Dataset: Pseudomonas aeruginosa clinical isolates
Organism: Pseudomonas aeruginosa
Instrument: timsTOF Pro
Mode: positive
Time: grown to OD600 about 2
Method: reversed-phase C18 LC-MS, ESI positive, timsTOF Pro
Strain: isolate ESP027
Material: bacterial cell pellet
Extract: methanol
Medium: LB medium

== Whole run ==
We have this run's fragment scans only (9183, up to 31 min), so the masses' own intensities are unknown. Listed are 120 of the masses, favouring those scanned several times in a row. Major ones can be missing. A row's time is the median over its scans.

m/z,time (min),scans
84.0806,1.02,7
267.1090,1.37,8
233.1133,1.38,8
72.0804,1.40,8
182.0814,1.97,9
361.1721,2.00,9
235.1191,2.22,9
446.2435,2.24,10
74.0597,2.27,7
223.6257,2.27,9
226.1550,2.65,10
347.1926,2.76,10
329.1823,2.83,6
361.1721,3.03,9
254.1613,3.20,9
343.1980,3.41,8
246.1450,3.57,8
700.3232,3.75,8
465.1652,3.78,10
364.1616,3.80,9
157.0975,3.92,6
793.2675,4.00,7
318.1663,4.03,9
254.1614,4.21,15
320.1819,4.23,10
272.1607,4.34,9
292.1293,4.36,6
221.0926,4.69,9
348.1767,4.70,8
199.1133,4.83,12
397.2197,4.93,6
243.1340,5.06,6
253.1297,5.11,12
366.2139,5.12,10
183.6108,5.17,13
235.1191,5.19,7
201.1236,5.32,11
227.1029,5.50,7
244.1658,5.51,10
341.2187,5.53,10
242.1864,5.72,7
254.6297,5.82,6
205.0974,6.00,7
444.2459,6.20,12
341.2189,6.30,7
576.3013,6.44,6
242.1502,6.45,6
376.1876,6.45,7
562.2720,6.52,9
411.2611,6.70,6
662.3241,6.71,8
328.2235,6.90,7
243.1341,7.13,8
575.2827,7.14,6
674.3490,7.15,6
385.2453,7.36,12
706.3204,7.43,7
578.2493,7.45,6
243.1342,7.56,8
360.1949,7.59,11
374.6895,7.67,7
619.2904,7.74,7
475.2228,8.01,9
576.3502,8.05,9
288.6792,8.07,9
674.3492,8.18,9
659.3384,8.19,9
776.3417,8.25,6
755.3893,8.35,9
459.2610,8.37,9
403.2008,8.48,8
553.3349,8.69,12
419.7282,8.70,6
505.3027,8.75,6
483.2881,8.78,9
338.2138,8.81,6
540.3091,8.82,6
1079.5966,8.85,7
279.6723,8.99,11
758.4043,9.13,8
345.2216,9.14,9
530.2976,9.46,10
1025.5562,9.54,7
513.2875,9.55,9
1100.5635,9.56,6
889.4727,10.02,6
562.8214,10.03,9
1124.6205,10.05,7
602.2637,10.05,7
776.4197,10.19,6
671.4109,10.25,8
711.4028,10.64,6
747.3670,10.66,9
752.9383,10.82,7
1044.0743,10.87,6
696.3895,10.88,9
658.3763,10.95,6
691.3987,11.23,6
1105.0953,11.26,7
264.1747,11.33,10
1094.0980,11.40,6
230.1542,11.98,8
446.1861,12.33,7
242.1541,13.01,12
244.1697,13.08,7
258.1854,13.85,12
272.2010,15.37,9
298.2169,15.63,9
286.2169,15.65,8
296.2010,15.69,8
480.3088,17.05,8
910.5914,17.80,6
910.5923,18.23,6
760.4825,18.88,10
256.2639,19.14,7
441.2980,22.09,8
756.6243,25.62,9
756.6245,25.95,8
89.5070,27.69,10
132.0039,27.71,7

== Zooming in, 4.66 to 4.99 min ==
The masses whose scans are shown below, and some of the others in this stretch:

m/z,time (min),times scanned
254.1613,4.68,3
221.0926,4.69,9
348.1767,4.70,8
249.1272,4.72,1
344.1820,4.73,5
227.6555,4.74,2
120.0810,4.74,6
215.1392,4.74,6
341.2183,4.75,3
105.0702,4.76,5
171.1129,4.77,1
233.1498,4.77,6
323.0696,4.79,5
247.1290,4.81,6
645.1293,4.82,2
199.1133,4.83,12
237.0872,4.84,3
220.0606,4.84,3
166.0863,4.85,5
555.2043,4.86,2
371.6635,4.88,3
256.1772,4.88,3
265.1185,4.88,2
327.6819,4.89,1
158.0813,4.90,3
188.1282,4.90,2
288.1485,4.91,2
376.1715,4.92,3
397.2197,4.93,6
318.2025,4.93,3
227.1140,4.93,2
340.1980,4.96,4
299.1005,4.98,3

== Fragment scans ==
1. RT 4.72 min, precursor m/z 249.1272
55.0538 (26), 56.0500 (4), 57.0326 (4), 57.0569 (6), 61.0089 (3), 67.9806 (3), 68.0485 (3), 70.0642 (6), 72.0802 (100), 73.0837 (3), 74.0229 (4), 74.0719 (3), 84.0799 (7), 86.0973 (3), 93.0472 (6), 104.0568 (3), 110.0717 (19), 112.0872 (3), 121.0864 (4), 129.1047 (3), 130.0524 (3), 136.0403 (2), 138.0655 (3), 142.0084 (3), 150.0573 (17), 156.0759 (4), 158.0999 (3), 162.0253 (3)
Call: Tentatively CSCCC(NC(=O)C(N)C(C)C)C(=O)O or a related isomer (C10H20N2O3S, [M+H]+). Estimated probability 0.54. Class: Carboxylic acids and derivatives. A better scan would help confirm this.
Peaks: 84.0799 C5H10N+ | 72.0802 C4H10N+ | 55.0538 C4H7+
Chance of each structure for C10H20N2O3S [M+H]+: CSCCC(NC(=O)C(N)C(C)C)C(=O)O 18% | other 82%

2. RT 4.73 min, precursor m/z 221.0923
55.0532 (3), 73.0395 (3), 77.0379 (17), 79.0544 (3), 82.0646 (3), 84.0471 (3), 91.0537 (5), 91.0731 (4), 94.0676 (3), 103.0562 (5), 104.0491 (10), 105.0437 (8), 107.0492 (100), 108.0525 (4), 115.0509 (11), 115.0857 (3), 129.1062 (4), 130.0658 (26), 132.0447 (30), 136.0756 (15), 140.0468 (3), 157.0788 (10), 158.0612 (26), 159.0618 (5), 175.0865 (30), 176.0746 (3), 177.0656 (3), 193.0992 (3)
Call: Likely formula C11H12N2O3 ([M+H]+, ion C11H13N2O3+). Estimated probability 0.96.
Peaks: 175.0865 C10H11N2O+ (CH2O2 lost) | 158.0612 C10H8NO+ (CH5NO2 lost) | 136.0756 C8H10NO+ (C3H3NO2 lost) | 132.0447 C8H6NO+ (C3H7NO2 lost) | 130.0658 C9H8N+ (C2H5NO3 lost) | 115.0509 C4H7N2O2+ | 107.0492 C7H7O+ | 104.0491 C7H6N+ | 91.0537 C7H7+ | 77.0379 C6H5+
Chance of each structure for C11H12N2O3 [M+H]+: Oxindolylalanine, NC(CC1C(=O)Nc2ccccc21)C(=O)O 20% | O=C1CNC(=O)C(Cc2ccc(O)cc2)N1 3% | other 77%

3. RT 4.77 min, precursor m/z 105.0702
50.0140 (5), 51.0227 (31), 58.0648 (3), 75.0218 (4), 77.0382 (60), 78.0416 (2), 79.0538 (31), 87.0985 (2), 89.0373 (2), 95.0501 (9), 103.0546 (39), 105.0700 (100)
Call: Composition C8H9+; not identified further. Estimated probability 1.00.
Peaks: 105.0700 C8H9+ precursor | 79.0538 C6H7+ (C2H2 lost) | 77.0382 C6H5+ (C2H4 lost) | 51.0227 C4H3+ (C4H6 lost)

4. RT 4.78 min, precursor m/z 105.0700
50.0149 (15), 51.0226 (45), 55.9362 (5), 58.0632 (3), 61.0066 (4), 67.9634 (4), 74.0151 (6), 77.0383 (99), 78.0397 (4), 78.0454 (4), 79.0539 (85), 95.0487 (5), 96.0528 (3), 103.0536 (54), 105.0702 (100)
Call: Composition C8H9+; not identified further. Estimated probability 1.00.
Peaks: 105.0702 C8H9+ precursor | 79.0539 C6H7+ (C2H2 lost) | 77.0383 C6H5+ (C2H4 lost) | 51.0226 C4H3+ (C4H6 lost) | 50.0149 C4H2+•

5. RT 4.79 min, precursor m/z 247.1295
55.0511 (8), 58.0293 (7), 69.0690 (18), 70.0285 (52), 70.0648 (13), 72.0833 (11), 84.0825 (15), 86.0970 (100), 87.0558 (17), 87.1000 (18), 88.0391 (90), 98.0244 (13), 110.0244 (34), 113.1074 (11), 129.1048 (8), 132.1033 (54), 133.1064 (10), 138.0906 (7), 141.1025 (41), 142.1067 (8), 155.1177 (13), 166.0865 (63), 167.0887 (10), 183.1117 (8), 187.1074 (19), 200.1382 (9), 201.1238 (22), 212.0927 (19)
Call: Formula C10H18N2O5, ion [M+H]+. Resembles aspartylleucine (CC(C)CC(NC(=O)C(N)CC(=O)O)C(=O)O) but not peak for peak; possibly an isomer.
Peaks: 212.0927 C10H14NO4+ (H2O + NH3 lost) | 201.1238 C9H17N2O3+ (CH2O2 lost) | 187.1074 C8H15N2O3+ (C2H4O2 lost) | 166.0865 C9H12NO2+ | 155.1177 C8H15N2O+ (C2H4O4 lost) | 141.1025 C7H13N2O+ | 113.1074 C6H13N2+ | 110.0244 C5H4NO2+ | 98.0244 C4H4NO2+ | 88.0391 C3H6NO2+ | 87.0558 C3H7N2O+ | 86.0970 C5H12N+ | 70.0648 C4H8N+ | 70.0285 C3H4NO+ | 69.0690 C5H9+

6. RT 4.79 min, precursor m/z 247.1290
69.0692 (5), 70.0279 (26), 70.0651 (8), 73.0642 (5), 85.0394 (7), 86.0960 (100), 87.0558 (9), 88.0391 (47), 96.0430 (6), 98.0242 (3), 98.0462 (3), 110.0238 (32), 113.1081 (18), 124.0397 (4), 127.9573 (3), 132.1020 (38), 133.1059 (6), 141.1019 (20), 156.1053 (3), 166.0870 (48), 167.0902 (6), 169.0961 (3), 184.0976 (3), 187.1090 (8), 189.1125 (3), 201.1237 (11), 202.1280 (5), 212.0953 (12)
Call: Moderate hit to aspartylleucine, CC(C)CC(NC(=O)C(N)CC(=O)O)C(=O)O; C10H18N2O5 as [M+H]+. The formula is firmer than the structure.
Peaks: 201.1237 C9H17N2O3+ (CH2O2 lost) | 187.1090 C8H15N2O3+ (C2H4O2 lost) | 184.0976 C9H14NO3+ (CH5NO2 lost) | 166.0870 C9H12NO2+ | 141.1019 C7H13N2O+ | 132.1020 C6H14NO2+ | 124.0397 C6H6NO2+ | 113.1081 C6H13N2+ | 110.0238 C5H4NO2+ | 98.0242 C4H4NO2+ | 88.0391 C3H6NO2+ | 87.0558 C3H7N2O+ | 86.0960 C5H12N+ | 85.0394 C3H5N2O+ | 70.0651 C4H8N+ | 70.0279 C3H4NO+ | 69.0692 C5H9+

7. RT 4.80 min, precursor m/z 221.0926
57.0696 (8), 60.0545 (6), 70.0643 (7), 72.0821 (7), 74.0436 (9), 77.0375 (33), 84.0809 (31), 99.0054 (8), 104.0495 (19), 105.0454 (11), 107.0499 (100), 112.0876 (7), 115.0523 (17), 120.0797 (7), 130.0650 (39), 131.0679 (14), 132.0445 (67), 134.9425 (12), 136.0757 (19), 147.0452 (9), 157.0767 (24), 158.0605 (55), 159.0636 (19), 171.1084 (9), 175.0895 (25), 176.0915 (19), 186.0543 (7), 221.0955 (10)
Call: Likely formula C11H12N2O3 ([M+H]+, ion C11H13N2O3+). Estimated probability 0.94.
Peaks: 186.0543 C11H8NO2+ (H2O + NH3 lost) | 158.0605 C10H8NO+ (CH5NO2 lost) | 157.0767 C10H9N2+ (CH2O2 + H2O lost) | 147.0452 C9H7O2+ (C2H6N2O lost) | 136.0757 C8H10NO+ (C3H3NO2 lost) | 132.0445 C8H6NO+ (C3H7NO2 lost) | 130.0650 C9H8N+ (C2H5NO3 lost) | 107.0499 C7H7O+ | 105.0454 C6H5N2+ | 104.0495 C7H6N+ | 84.0809 C5H10N+ | 70.0643 C4H8N+ | 57.0696 C4H9+
Chance of each structure for C11H12N2O3 [M+H]+: Oxindolylalanine, NC(CC1C(=O)Nc2ccccc21)C(=O)O 19% | O=C1CNC(=O)C(Cc2ccc(O)cc2)N1 3% | other 78%

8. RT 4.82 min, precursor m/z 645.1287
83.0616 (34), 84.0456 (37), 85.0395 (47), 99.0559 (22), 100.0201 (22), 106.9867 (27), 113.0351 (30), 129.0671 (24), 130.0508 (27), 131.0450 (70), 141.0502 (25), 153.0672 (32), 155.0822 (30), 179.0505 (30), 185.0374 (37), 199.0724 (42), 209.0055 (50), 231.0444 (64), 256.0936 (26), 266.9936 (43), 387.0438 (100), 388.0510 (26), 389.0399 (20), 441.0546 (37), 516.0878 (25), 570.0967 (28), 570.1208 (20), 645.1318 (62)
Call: Precursor loses C2H5NO2 to 570.0967, C5H7NO3 to 516.0878. Fragments with one fitting formula: 155.0822 C7H11N2O2+, 113.0351 C4H5N2O2+, 99.0559 C4H7N2O+, 85.0395 C3H5N2O+. No formula scored well. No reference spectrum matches.

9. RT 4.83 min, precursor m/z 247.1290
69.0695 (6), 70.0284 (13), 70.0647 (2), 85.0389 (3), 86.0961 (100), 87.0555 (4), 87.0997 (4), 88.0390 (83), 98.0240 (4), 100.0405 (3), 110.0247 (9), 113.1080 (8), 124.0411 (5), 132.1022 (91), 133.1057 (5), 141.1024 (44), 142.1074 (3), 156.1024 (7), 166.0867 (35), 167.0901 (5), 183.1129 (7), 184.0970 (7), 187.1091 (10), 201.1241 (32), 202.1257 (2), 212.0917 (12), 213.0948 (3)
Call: Putatively aspartylleucine (C10H18N2O5, [M+H]+): CC(C)CC(NC(=O)C(N)CC(=O)O)C(=O)O A positional isomer or stereoisomer could give the same spectrum.
Peaks: 212.0917 C10H14NO4+ (H2O + NH3 lost) | 201.1241 C9H17N2O3+ (CH2O2 lost) | 184.0970 C9H14NO3+ (CH5NO2 lost) | 183.1129 C9H15N2O2+ (CH2O2 + H2O lost) | 166.0867 C9H12NO2+ | 156.1024 C8H14NO2+ (C2H5NO3 lost) | 141.1024 C7H13N2O+ | 132.1022 C6H14NO2+ | 113.1080 C6H13N2+ | 110.0247 C5H4NO2+ | 98.0240 C4H4NO2+ | 88.0390 C3H6NO2+ | 87.0555 C3H7N2O+ | 86.0961 C5H12N+ | 85.0389 C3H5N2O+ | 70.0647 C4H8N+ | 70.0284 C3H4NO+ | 69.0695 C5H9+

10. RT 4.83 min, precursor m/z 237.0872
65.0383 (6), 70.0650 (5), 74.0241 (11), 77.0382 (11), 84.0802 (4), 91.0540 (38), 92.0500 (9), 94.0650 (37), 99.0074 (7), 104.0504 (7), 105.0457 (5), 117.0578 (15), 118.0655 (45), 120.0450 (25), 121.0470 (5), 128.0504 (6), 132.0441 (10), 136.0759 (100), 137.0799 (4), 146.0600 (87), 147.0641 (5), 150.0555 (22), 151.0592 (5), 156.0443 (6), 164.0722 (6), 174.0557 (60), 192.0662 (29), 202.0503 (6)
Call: Putatively Formylkynurenine (C11H12N2O4, [M+H]+): NC(CC(=O)c1ccccc1NC=O)C(=O)O.
Peaks: 202.0503 C11H8NO3+ (H2O + NH3 lost) | 192.0662 C10H10NO3+ (CH3NO lost) | 174.0557 C10H8NO2+ (CH5NO2 lost) | 156.0443 C10H6NO+ | 150.0555 C8H8NO2+ (piece *C(=O)c1ccccc1NC=O) | 146.0600 C9H8NO+ (C2H5NO3 lost) | 136.0759 C8H10NO+ | 132.0441 C8H6NO+ | 120.0450 C7H6NO+ (piece *c1ccccc1NC=O) | 118.0655 C8H8N+ | 104.0504 C7H6N+ | 99.0074 C4H3O3+ | 94.0650 C6H8N+ | 91.0540 C7H7+ | 84.0802 C5H10N+ | 74.0241 C2H4NO2+ | 70.0650 C4H8N+

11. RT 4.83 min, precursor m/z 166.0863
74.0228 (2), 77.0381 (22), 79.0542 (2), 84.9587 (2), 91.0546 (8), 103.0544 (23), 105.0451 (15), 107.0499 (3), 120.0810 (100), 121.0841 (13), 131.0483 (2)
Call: [M+H]+ of C9H11NO2: Phenylalanine, NC(Cc1ccccc1)C(=O)O. Estimated probability 0.92.
Peaks: 120.0810 C8H10N+ phenylalanine immonium | 103.0544 C8H7+ (CH5NO2 lost) | 91.0546 C7H7+ benzyl/tropylium | 77.0381 C6H5+ phenyl
Chance of each structure for C9H11NO2 [M+H]+: Phenylalanine, NC(Cc1ccccc1)C(=O)O 92% | other 8%

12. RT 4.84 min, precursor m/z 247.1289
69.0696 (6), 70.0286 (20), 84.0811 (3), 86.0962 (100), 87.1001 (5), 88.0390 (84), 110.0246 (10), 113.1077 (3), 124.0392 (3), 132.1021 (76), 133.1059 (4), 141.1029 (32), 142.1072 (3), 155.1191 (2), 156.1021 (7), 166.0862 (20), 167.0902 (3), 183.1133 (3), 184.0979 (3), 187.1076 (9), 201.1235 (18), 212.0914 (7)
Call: [M+H]+, C10H18N2O5, CC(C)CC(NC(=O)C(N)CC(=O)O)C(=O)O, aspartylleucine [level 2] Stereochemistry is not determined.
Peaks: 212.0914 C10H14NO4+ (H2O + NH3 lost) | 201.1235 C9H17N2O3+ (CH2O2 lost) | 187.1076 C8H15N2O3+ (C2H4O2 lost) | 184.0979 C9H14NO3+ (CH5NO2 lost) | 183.1133 C9H15N2O2+ (CH2O2 + H2O lost) | 166.0862 C9H12NO2+ | 156.1021 C8H14NO2+ (C2H5NO3 lost) | 141.1029 C7H13N2O+ | 132.1021 C6H14NO2+ | 124.0392 C6H6NO2+ | 113.1077 C6H13N2+ | 110.0246 C5H4NO2+ | 88.0390 C3H6NO2+ | 86.0962 C5H12N+ | 84.0811 C5H10N+ | 70.0286 C3H4NO+ | 69.0696 C5H9+

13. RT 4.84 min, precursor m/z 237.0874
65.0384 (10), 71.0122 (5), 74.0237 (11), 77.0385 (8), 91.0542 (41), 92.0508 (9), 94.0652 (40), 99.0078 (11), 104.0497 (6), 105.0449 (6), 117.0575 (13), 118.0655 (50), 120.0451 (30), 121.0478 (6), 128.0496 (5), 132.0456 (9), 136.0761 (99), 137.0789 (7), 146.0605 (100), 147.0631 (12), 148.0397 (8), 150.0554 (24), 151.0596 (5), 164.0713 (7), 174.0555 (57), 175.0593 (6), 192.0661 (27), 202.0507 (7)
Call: Formylkynurenine, C11H12N2O4, [M+H]+, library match (level 2). SMILES NC(CC(=O)c1ccccc1NC=O)C(=O)O.
Peaks: 202.0507 C11H8NO3+ (H2O + NH3 lost) | 192.0661 C10H10NO3+ (CH3NO lost) | 174.0555 C10H8NO2+ (CH5NO2 lost) | 164.0713 C9H10NO2+ (piece *CC(=O)c1ccccc1NC=O) | 150.0554 C8H8NO2+ (piece *C(=O)c1ccccc1NC=O) | 148.0397 C8H6NO2+ (piece *C(=O)c1ccccc1NC=O) | 146.0605 C9H8NO+ (C2H5NO3 lost) | 136.0761 C8H10NO+ | 132.0456 C8H6NO+ | 120.0451 C7H6NO+ (piece *c1ccccc1NC=O) | 118.0655 C8H8N+ | 104.0497 C7H6N+ | 99.0078 C4H3O3+ | 94.0652 C6H8N+ | 91.0542 C7H7+ | 74.0237 C2H4NO2+ | 71.0122 C3H3O2+

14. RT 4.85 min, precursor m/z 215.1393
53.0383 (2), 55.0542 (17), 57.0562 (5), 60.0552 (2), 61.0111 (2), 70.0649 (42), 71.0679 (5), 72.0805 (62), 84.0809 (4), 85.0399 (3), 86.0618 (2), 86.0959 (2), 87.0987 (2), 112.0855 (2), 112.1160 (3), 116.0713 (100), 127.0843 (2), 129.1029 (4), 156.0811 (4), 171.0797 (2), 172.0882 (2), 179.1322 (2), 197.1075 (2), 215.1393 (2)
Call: Formula C10H18N2O3, ion [M+H]+. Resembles Valylproline (N1(C(=O)C(N)C(C)C)CCCC1C(=O)O) but not peak for peak; possibly an isomer.
Peaks: 215.1393 C10H19N2O3+ precursor | 129.1029 C6H13N2O+ (C4H6O2 lost) | 116.0713 C5H10NO2+ (C5H9NO lost) | 86.0959 C5H12N+ | 84.0809 C5H10N+ | 72.0805 C4H10N+ | 70.0649 C4H8N+ | 55.0542 C4H7+

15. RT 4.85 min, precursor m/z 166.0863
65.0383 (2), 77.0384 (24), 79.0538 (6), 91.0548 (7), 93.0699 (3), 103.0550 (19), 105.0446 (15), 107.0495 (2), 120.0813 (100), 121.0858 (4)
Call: Composition C9H12NO2+; not identified further. Estimated probability 1.00. Class: Carboxylic acids and derivatives.
Peaks: 120.0813 C8H10N+ (CH2O2 lost) | 103.0550 C8H7+ (CH5NO2 lost) | 91.0548 C7H7+ (C2H5NO2 lost) | 79.0538 C6H7+ (C3H5NO2 lost) | 77.0384 C6H5+ (C3H7NO2 lost)

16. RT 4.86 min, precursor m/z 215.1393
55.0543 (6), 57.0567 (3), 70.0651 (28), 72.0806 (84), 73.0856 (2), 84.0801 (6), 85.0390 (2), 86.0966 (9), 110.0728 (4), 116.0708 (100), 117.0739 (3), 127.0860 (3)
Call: C10H18N2O3, seen as [M+H]+. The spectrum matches Valylproline, CC(C)C(N)C(=O)N1CCCC1C(=O)O (MSI level 2).
Peaks: 127.0860 C6H11N2O+ (C4H8O2 lost) | 116.0708 C5H10NO2+ (piece *N1CCCC1C(=O)O) | 86.0966 C5H12N+ | 84.0801 C5H10N+ | 72.0806 C4H10N+ valine immonium | 70.0651 C4H8N+ pyrrolinium (proline/pyrrolidine immonium) | 55.0543 C4H7+

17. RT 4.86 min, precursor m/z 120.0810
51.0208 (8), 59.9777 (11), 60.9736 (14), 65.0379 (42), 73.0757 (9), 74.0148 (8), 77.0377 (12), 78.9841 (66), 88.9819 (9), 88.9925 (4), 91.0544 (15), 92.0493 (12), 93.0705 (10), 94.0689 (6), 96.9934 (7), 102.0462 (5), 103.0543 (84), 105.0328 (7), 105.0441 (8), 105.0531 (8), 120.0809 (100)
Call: Composition C8H10N+; not identified further. Possibly formed in the source. Estimated probability 1.00.
Peaks: 120.0809 C8H10N+ precursor | 103.0543 C8H7+ (NH3 lost) | 93.0705 C7H9+ (HCN lost) | 92.0493 C6H6N+ (C2H4 lost) | 91.0544 C7H7+ (CH3N lost) | 65.0379 C5H5+ (C3H5N lost)

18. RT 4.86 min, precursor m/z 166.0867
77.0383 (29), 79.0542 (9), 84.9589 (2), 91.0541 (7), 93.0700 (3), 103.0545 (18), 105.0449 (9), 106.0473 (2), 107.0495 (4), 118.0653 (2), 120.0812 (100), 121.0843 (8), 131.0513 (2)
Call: Phenylalanine, C9H11NO2, [M+H]+, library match (level 2). SMILES c1ccccc1CC(N)C(=O)O.
Peaks: 120.0812 C8H10N+ phenylalanine immonium | 118.0653 C8H8N+ (CH4O2 lost) | 107.0495 C7H7O+ (C2H5NO lost) | 103.0545 C8H7+ (CH5NO2 lost) | 93.0700 C7H9+ (piece *Cc1ccccc1) | 91.0541 C7H7+ benzyl/tropylium | 79.0542 C6H7+ (piece *c1ccccc1) | 77.0383 C6H5+ phenyl

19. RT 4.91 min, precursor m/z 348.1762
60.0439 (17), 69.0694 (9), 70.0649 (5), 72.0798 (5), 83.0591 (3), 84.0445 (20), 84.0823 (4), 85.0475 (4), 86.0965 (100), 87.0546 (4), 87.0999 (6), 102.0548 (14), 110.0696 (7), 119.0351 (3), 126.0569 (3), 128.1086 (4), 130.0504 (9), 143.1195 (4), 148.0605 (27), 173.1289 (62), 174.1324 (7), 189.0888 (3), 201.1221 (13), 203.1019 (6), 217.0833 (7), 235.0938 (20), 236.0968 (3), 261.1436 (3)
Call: Likely formula C14H25N3O7 ([M+H]+, ion C14H26N3O7+). Estimated probability 0.95.
Peaks: 235.0938 C8H15N2O6+ | 173.1289 C8H17N2O2+ | 148.0605 C5H10NO4+ | 130.0504 C5H8NO3+ | 102.0548 C4H8NO2+ | 86.0965 C5H12N+ | 84.0445 C4H6NO+ | 70.0649 C4H8N+ | 69.0694 C5H9+ | 60.0439 C2H6NO+
Chance of each structure for C14H25N3O7 [M+H]+: Ile-Ser-Glu, CCC(C)C(N)C(=O)NC(CO)C(=O)NC(CCC(=O)O)C(=O)O 45% | Ile-Glu-Ser, CCC(C)C(N)C(=O)NC(CCC(=O)O)C(=O)NC(CO)C(=O)O 4% | other 51%

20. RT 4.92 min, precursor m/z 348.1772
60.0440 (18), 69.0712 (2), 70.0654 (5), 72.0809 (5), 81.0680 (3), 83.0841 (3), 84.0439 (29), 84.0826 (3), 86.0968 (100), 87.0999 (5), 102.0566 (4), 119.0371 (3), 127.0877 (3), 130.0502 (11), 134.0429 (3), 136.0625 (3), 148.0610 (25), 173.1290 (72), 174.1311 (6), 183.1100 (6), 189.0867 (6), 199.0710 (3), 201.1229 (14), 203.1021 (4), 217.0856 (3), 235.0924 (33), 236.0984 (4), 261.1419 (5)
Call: Likely formula C14H25N3O7 ([M+H]+, ion C14H26N3O7+). Estimated probability 0.95. Class: Polypeptides.
Peaks: 235.0924 C8H15N2O6+ | 203.1021 C8H15N2O4+ | 201.1229 C9H17N2O3+ | 189.0867 C7H13N2O4+ | 173.1290 C8H17N2O2+ | 148.0610 C5H10NO4+ | 130.0502 C5H8NO3+ | 86.0968 C5H12N+ | 84.0439 C4H6NO+ | 72.0809 C4H10N+ | 70.0654 C4H8N+ | 60.0440 C2H6NO+
Chance of each structure for C14H25N3O7 [M+H]+: Ile-Ser-Glu, CCC(C)C(N)C(=O)NC(CO)C(=O)NC(CCC(=O)O)C(=O)O 45% | Ile-Glu-Ser, CCC(C)C(N)C(=O)NC(CCC(=O)O)C(=O)NC(CO)C(=O)O 4% | other 51%

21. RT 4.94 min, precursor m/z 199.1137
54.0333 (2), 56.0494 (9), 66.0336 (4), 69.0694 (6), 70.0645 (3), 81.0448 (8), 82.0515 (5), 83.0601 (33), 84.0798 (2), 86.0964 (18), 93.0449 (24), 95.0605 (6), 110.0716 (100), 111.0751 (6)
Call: Fragments with one fitting formula: 69.0694 C5H9+. No formula scored well. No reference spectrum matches.

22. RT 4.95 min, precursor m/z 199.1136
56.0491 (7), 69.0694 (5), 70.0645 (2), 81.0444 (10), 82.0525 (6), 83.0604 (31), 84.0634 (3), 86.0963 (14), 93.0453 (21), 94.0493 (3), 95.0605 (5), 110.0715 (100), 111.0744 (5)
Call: Fragments with one fitting formula: 69.0694 C5H9+. No formula scored well. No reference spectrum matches.

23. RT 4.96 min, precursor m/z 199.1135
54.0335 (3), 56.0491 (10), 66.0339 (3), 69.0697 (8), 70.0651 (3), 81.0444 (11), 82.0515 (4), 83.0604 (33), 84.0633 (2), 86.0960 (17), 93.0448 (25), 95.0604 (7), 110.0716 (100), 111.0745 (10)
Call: Fragments with one fitting formula: 69.0697 C5H9+. No formula scored well. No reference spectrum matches.

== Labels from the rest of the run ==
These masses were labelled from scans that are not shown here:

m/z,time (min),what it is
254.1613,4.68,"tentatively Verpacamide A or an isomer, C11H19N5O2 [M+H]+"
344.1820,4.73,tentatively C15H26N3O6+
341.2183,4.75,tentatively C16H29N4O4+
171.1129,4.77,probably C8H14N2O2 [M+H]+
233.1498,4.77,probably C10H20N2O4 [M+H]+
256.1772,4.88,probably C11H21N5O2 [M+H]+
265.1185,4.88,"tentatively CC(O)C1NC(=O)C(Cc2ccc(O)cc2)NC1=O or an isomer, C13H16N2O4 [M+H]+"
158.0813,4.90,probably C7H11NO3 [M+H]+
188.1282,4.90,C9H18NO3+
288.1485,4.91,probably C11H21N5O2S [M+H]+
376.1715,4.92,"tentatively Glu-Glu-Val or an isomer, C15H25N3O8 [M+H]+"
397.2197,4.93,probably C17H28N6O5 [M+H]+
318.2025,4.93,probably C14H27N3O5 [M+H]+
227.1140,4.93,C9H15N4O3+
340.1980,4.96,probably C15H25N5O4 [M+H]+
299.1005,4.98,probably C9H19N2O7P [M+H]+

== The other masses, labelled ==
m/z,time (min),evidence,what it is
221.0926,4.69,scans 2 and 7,probably C11H12N2O3 [M+H]+
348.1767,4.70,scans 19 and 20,probably C14H25N3O7 [M+H]+
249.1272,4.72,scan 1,"tentatively CSCCC(NC(=O)C(N)C(C)C)C(=O)O or an isomer, C10H20N2O3S [M+H]+"
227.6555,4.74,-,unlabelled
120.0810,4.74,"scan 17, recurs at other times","C8H10N+ (perhaps background, or a peak's tail)"
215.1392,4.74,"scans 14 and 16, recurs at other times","putatively Valylproline, C10H18N2O3 [M+H]+ (perhaps background, or a peak's tail)"
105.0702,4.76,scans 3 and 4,C8H9+
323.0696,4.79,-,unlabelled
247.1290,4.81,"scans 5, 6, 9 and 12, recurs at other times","putatively aspartylleucine or an isomer, C10H18N2O5 [M+H]+ (perhaps background, or a peak's tail)"
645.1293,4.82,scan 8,unlabelled
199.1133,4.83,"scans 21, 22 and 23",unlabelled
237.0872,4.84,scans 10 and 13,"putatively Formylkynurenine, C11H12N2O4 [M+H]+"
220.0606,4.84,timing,probably [M+H-NH3]+ of the molecule that gives 237.0872 (putatively Formylkynurenine)
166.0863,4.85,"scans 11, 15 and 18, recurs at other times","Phenylalanine, C9H11NO2 [M+H]+ (perhaps background, or a peak's tail)"
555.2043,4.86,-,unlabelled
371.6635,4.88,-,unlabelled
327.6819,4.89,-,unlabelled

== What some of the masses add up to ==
- At 4.84 min, 2 masses probably come from one molecule, putatively Formylkynurenine (C11H12N2O4): 237.0872 [M+H]+ and 220.0606 [M+H-NH3]+.